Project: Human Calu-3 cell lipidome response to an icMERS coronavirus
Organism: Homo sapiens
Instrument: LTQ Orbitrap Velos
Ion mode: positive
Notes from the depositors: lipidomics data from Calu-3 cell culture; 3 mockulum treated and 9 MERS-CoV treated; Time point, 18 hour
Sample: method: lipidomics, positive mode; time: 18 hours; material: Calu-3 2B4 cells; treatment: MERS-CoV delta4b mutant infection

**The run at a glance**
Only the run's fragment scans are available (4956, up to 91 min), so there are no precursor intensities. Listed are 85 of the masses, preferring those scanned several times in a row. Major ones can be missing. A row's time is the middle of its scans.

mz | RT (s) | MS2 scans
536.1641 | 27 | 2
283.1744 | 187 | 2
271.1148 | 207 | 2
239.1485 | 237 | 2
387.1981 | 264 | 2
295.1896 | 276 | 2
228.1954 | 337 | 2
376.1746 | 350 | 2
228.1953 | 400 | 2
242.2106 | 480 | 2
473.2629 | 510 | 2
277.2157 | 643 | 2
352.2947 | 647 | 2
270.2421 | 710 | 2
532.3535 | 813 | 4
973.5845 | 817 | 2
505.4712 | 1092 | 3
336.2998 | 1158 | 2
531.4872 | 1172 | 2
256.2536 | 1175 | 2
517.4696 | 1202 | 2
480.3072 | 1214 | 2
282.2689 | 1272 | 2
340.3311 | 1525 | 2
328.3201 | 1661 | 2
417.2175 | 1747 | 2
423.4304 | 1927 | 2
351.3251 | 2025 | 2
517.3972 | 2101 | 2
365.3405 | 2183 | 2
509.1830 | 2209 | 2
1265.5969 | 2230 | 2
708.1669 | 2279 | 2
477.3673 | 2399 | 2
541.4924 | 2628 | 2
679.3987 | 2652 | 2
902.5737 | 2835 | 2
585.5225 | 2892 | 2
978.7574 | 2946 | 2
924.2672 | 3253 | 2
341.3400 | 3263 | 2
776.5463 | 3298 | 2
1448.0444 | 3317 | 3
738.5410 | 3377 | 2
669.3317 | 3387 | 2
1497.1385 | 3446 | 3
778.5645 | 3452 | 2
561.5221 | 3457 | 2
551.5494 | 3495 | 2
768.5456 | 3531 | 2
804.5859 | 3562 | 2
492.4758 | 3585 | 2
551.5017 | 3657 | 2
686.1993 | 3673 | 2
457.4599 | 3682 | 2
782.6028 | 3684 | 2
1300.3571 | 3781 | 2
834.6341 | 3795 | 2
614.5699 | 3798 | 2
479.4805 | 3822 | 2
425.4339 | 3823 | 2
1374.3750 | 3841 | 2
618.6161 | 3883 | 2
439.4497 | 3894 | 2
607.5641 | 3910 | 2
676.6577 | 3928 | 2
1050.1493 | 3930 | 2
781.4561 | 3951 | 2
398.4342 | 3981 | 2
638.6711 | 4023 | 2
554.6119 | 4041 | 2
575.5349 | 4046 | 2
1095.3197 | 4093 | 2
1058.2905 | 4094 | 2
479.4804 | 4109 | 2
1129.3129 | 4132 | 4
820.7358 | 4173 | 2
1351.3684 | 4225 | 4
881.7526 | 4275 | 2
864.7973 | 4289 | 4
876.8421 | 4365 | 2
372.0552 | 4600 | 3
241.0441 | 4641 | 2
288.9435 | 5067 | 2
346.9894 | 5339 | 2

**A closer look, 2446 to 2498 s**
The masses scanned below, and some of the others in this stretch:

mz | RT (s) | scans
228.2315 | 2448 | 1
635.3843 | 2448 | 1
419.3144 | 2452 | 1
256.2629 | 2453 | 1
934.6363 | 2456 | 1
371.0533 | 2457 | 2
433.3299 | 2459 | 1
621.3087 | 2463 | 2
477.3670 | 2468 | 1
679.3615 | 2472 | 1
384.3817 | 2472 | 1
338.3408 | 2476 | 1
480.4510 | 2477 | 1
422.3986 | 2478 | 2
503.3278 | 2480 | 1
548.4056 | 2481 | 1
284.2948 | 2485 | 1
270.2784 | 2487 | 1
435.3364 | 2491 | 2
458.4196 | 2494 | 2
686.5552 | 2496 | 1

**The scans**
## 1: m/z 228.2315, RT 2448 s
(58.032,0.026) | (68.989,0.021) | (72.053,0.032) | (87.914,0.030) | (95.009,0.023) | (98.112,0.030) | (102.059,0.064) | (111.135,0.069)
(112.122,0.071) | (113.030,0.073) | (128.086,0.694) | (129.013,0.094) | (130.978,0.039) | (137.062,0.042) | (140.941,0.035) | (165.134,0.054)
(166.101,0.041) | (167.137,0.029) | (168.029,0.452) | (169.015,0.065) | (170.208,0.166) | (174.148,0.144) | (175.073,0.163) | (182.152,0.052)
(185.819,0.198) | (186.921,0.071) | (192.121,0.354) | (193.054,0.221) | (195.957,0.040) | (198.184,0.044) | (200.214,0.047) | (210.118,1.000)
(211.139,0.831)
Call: Best ion formula, uncertain: C14H30NO+. This scan alone may not settle the call. Some main peaks are unassigned, so the spectrum may be mixed.

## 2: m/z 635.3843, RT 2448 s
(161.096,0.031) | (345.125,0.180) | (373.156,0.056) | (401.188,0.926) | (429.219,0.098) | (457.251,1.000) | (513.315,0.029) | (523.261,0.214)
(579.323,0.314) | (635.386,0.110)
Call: Losses from the precursor: C4H8 to 579.323. Formula candidates: C39H56O5P+ 0.46.

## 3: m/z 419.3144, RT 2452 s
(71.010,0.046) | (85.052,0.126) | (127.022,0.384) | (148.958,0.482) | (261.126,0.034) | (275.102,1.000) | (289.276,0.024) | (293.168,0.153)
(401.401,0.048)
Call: Best ion formula, uncertain: C26H43O4+. This scan alone may not settle the call. Some main peaks are unassigned, so the spectrum may be mixed.

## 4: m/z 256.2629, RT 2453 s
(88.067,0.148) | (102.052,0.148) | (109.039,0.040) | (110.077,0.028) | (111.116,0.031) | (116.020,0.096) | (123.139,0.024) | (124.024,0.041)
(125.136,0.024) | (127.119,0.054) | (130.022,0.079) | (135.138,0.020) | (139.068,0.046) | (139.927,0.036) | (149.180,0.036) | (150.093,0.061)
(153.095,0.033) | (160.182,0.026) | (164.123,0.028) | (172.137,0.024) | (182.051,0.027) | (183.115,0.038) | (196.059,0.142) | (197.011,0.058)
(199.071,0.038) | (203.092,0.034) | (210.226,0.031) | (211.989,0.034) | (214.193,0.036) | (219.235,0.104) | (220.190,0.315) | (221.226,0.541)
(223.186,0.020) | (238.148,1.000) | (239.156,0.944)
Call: Best ion formula, uncertain: C16H34NO+. Some main peaks are unassigned, so the spectrum may be mixed.

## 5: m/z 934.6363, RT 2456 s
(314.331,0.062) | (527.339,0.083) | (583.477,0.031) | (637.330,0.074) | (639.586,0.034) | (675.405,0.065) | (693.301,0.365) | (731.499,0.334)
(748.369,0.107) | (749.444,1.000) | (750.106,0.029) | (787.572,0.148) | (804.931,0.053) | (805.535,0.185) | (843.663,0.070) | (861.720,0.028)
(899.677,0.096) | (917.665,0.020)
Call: Best ion formula, uncertain: C56H88NO10+. This scan alone may not settle the call.

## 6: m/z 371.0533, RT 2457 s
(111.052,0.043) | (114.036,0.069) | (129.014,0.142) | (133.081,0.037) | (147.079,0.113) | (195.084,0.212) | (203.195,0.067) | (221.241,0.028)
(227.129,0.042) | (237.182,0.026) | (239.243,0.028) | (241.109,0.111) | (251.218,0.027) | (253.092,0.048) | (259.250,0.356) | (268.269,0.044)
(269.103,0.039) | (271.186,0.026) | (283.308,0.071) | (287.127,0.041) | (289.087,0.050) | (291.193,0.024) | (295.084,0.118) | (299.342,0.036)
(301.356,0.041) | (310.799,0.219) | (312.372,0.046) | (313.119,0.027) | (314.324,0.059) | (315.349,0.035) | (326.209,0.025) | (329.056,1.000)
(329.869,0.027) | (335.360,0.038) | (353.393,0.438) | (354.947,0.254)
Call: Likely metal adduct ion. This scan alone may not settle the call.

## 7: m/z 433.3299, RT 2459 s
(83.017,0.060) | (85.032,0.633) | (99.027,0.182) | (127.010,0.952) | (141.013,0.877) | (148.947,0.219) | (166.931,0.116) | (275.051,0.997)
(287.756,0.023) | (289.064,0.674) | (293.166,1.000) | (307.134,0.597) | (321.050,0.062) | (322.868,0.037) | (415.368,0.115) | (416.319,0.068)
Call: Best ion formula, uncertain: C27H45O4+. This scan alone may not settle the call. Some main peaks are unassigned, so the spectrum may be mixed.

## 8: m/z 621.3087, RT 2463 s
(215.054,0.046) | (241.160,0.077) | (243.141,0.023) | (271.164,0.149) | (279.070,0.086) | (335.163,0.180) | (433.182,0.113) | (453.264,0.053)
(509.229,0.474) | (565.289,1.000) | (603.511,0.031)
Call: The ion is C33H51O7P2+. This scan alone may not settle the call.

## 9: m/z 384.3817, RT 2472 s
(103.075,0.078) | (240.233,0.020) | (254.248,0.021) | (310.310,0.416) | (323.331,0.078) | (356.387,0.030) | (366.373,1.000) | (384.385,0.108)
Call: Tentatively the lipid NAE 22:0 (C24H49NO2, [M+H]+).
Peaks:
  384.385 = precursor
  366.373 = C24H48NO+ (loss of H2O)
  323.331 = C22H43O+ (loss of C2H7NO)
  310.310 = C20H40NO+ (loss of C4H10O)
  103.075 = C5H11O2+

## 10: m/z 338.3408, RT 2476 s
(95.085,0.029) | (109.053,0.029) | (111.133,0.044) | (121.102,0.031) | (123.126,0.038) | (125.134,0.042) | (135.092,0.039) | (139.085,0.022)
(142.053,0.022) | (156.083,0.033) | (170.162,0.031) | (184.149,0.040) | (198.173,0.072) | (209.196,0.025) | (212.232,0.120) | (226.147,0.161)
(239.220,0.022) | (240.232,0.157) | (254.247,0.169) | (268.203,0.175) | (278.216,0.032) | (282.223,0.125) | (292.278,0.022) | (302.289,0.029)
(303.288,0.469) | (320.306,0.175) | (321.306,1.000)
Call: Best ion formula, uncertain: C22H44NO+. This scan alone may not settle the call.

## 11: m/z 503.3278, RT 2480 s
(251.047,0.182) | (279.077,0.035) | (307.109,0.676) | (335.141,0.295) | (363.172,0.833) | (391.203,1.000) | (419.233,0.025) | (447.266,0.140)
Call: [M+H]+ of C30H47O4P; best candidate, uncertain: bis(2,4-ditert-butylphenyl) ethyl phosphate, CCOP(=O)(Oc1ccc(C(C)(C)C)cc1C(C)(C)C)Oc1ccc(C(C)(C)C)cc1C(C)(C)C.
Peaks:
  447.266 = C26H40O4P+ (loss of C4H8)
  391.203 = C22H32O4P+ (loss of C8H16)
  363.172 = C20H28O4P+ (loss of C10H20)
  335.141 = C18H24O4P+ (loss of C12H24)
  307.109 = C16H20O4P+ (loss of C14H28)
  251.047 = C12H12O4P+
Structure candidates for C30H47O4P [M+H]+, most likely first:
  bis(2,4-ditert-butylphenyl) ethyl phosphate, CCOP(=O)(Oc1ccc(C(C)(C)C)cc1C(C)(C)C)Oc1ccc(C(C)(C)C)cc1C(C)(C)C (0.65)
  something else (0.35)

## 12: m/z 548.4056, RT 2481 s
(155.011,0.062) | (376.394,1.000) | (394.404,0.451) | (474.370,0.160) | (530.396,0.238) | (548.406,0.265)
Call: Probably LPE O-24:2, C29H58NO6P, as [M+H]+. This scan alone may not settle the call.
Peaks:
  548.406 = precursor
  530.396 = C29H57NO5P+ (loss of H2O)
  474.370 = C26H53NO4P+ (loss of C3H6O2)
  394.404 = C26H52NO+ (loss of C3H7O5P)
  376.394 = C26H50N+ (loss of C3H9O6P)
  155.011 = C3H8O5P+

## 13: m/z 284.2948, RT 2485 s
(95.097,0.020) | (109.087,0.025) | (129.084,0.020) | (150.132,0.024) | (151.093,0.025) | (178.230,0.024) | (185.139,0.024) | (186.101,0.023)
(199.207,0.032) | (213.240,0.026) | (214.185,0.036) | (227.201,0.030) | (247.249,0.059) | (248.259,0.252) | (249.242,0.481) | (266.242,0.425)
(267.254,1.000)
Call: Best ion formula, uncertain: C18H38NO+. This scan alone may not settle the call. Some main peaks are unassigned, so the spectrum may be mixed.

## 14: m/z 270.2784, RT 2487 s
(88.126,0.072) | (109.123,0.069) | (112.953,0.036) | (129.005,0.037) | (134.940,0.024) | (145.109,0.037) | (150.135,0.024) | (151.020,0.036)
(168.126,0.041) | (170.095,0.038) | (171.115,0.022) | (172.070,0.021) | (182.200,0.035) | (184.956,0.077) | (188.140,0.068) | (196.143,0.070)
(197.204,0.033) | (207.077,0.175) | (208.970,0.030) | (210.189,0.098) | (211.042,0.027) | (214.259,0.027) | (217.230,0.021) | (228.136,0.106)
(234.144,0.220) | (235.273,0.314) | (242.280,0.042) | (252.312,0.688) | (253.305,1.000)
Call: Best ion formula, uncertain: C17H36NO+. Some main peaks are unassigned, so the spectrum may be mixed.

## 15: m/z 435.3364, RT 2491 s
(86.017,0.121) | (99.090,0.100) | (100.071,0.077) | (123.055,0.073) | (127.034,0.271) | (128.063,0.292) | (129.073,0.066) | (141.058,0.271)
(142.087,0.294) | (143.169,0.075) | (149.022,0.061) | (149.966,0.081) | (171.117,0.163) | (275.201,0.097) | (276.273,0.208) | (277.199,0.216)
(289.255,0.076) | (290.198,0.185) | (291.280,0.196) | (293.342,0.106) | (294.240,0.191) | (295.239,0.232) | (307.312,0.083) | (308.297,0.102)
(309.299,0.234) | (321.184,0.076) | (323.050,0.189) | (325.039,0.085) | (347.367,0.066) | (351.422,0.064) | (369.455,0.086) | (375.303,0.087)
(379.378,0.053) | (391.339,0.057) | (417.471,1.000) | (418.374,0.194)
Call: Small ions: 171.117 C13H15+, 142.087 C7H12NO2+.

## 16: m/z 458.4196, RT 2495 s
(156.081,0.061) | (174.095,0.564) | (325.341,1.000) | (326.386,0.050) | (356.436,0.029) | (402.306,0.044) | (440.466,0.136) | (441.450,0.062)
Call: The ion is C27H56NO4+. This scan alone may not settle the call. Some main peaks are unassigned, so the spectrum may be mixed.

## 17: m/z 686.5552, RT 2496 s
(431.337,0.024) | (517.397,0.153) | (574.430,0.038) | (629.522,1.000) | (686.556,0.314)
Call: Formula candidates: C39H76NO8+ 0.72. If right, neutral C39H75NO8, [M+H]+.

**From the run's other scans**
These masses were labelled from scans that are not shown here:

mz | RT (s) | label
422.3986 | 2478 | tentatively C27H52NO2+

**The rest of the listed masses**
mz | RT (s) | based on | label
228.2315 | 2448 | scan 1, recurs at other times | tentatively C14H30NO+ (the spectrum may be mixed) (perhaps background, or a peak's tail)
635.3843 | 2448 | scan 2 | unassigned
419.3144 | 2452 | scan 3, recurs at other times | tentatively C26H43O4+ (the spectrum may be mixed) (perhaps background, or a peak's tail)
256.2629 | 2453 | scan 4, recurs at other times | tentatively C16H34NO+ (the spectrum may be mixed) (perhaps background, or a peak's tail)
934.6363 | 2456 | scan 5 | tentatively C56H88NO10+
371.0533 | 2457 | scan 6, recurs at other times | probably a metal adduct ion (perhaps background, or a peak's tail)
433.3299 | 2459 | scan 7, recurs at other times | tentatively C27H45O4+ (the spectrum may be mixed) (perhaps background, or a peak's tail)
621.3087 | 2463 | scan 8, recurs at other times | probably C33H51O7P2+ (perhaps background, or a peak's tail)
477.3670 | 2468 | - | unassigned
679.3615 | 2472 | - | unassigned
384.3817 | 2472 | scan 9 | tentatively NAE 22:0, C24H49NO2 [M+H]+
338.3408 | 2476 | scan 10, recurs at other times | tentatively C22H44NO+ (perhaps background, or a peak's tail)
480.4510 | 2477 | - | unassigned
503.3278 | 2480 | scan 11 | tentatively bis(2,4-ditert-butylphenyl) ethyl phosphate, C30H47O4P [M+H]+, usually a lab contaminant
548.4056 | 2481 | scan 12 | likely LPE O-24:2, C29H58NO6P [M+H]+
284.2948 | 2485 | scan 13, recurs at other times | tentatively C18H38NO+ (the spectrum may be mixed) (perhaps background, or a peak's tail)
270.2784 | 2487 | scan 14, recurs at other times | tentatively C17H36NO+ (the spectrum may be mixed) (perhaps background, or a peak's tail)
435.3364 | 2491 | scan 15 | unassigned
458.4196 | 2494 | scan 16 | probably C27H56NO4+ (the spectrum may be mixed)
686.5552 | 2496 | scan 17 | unassigned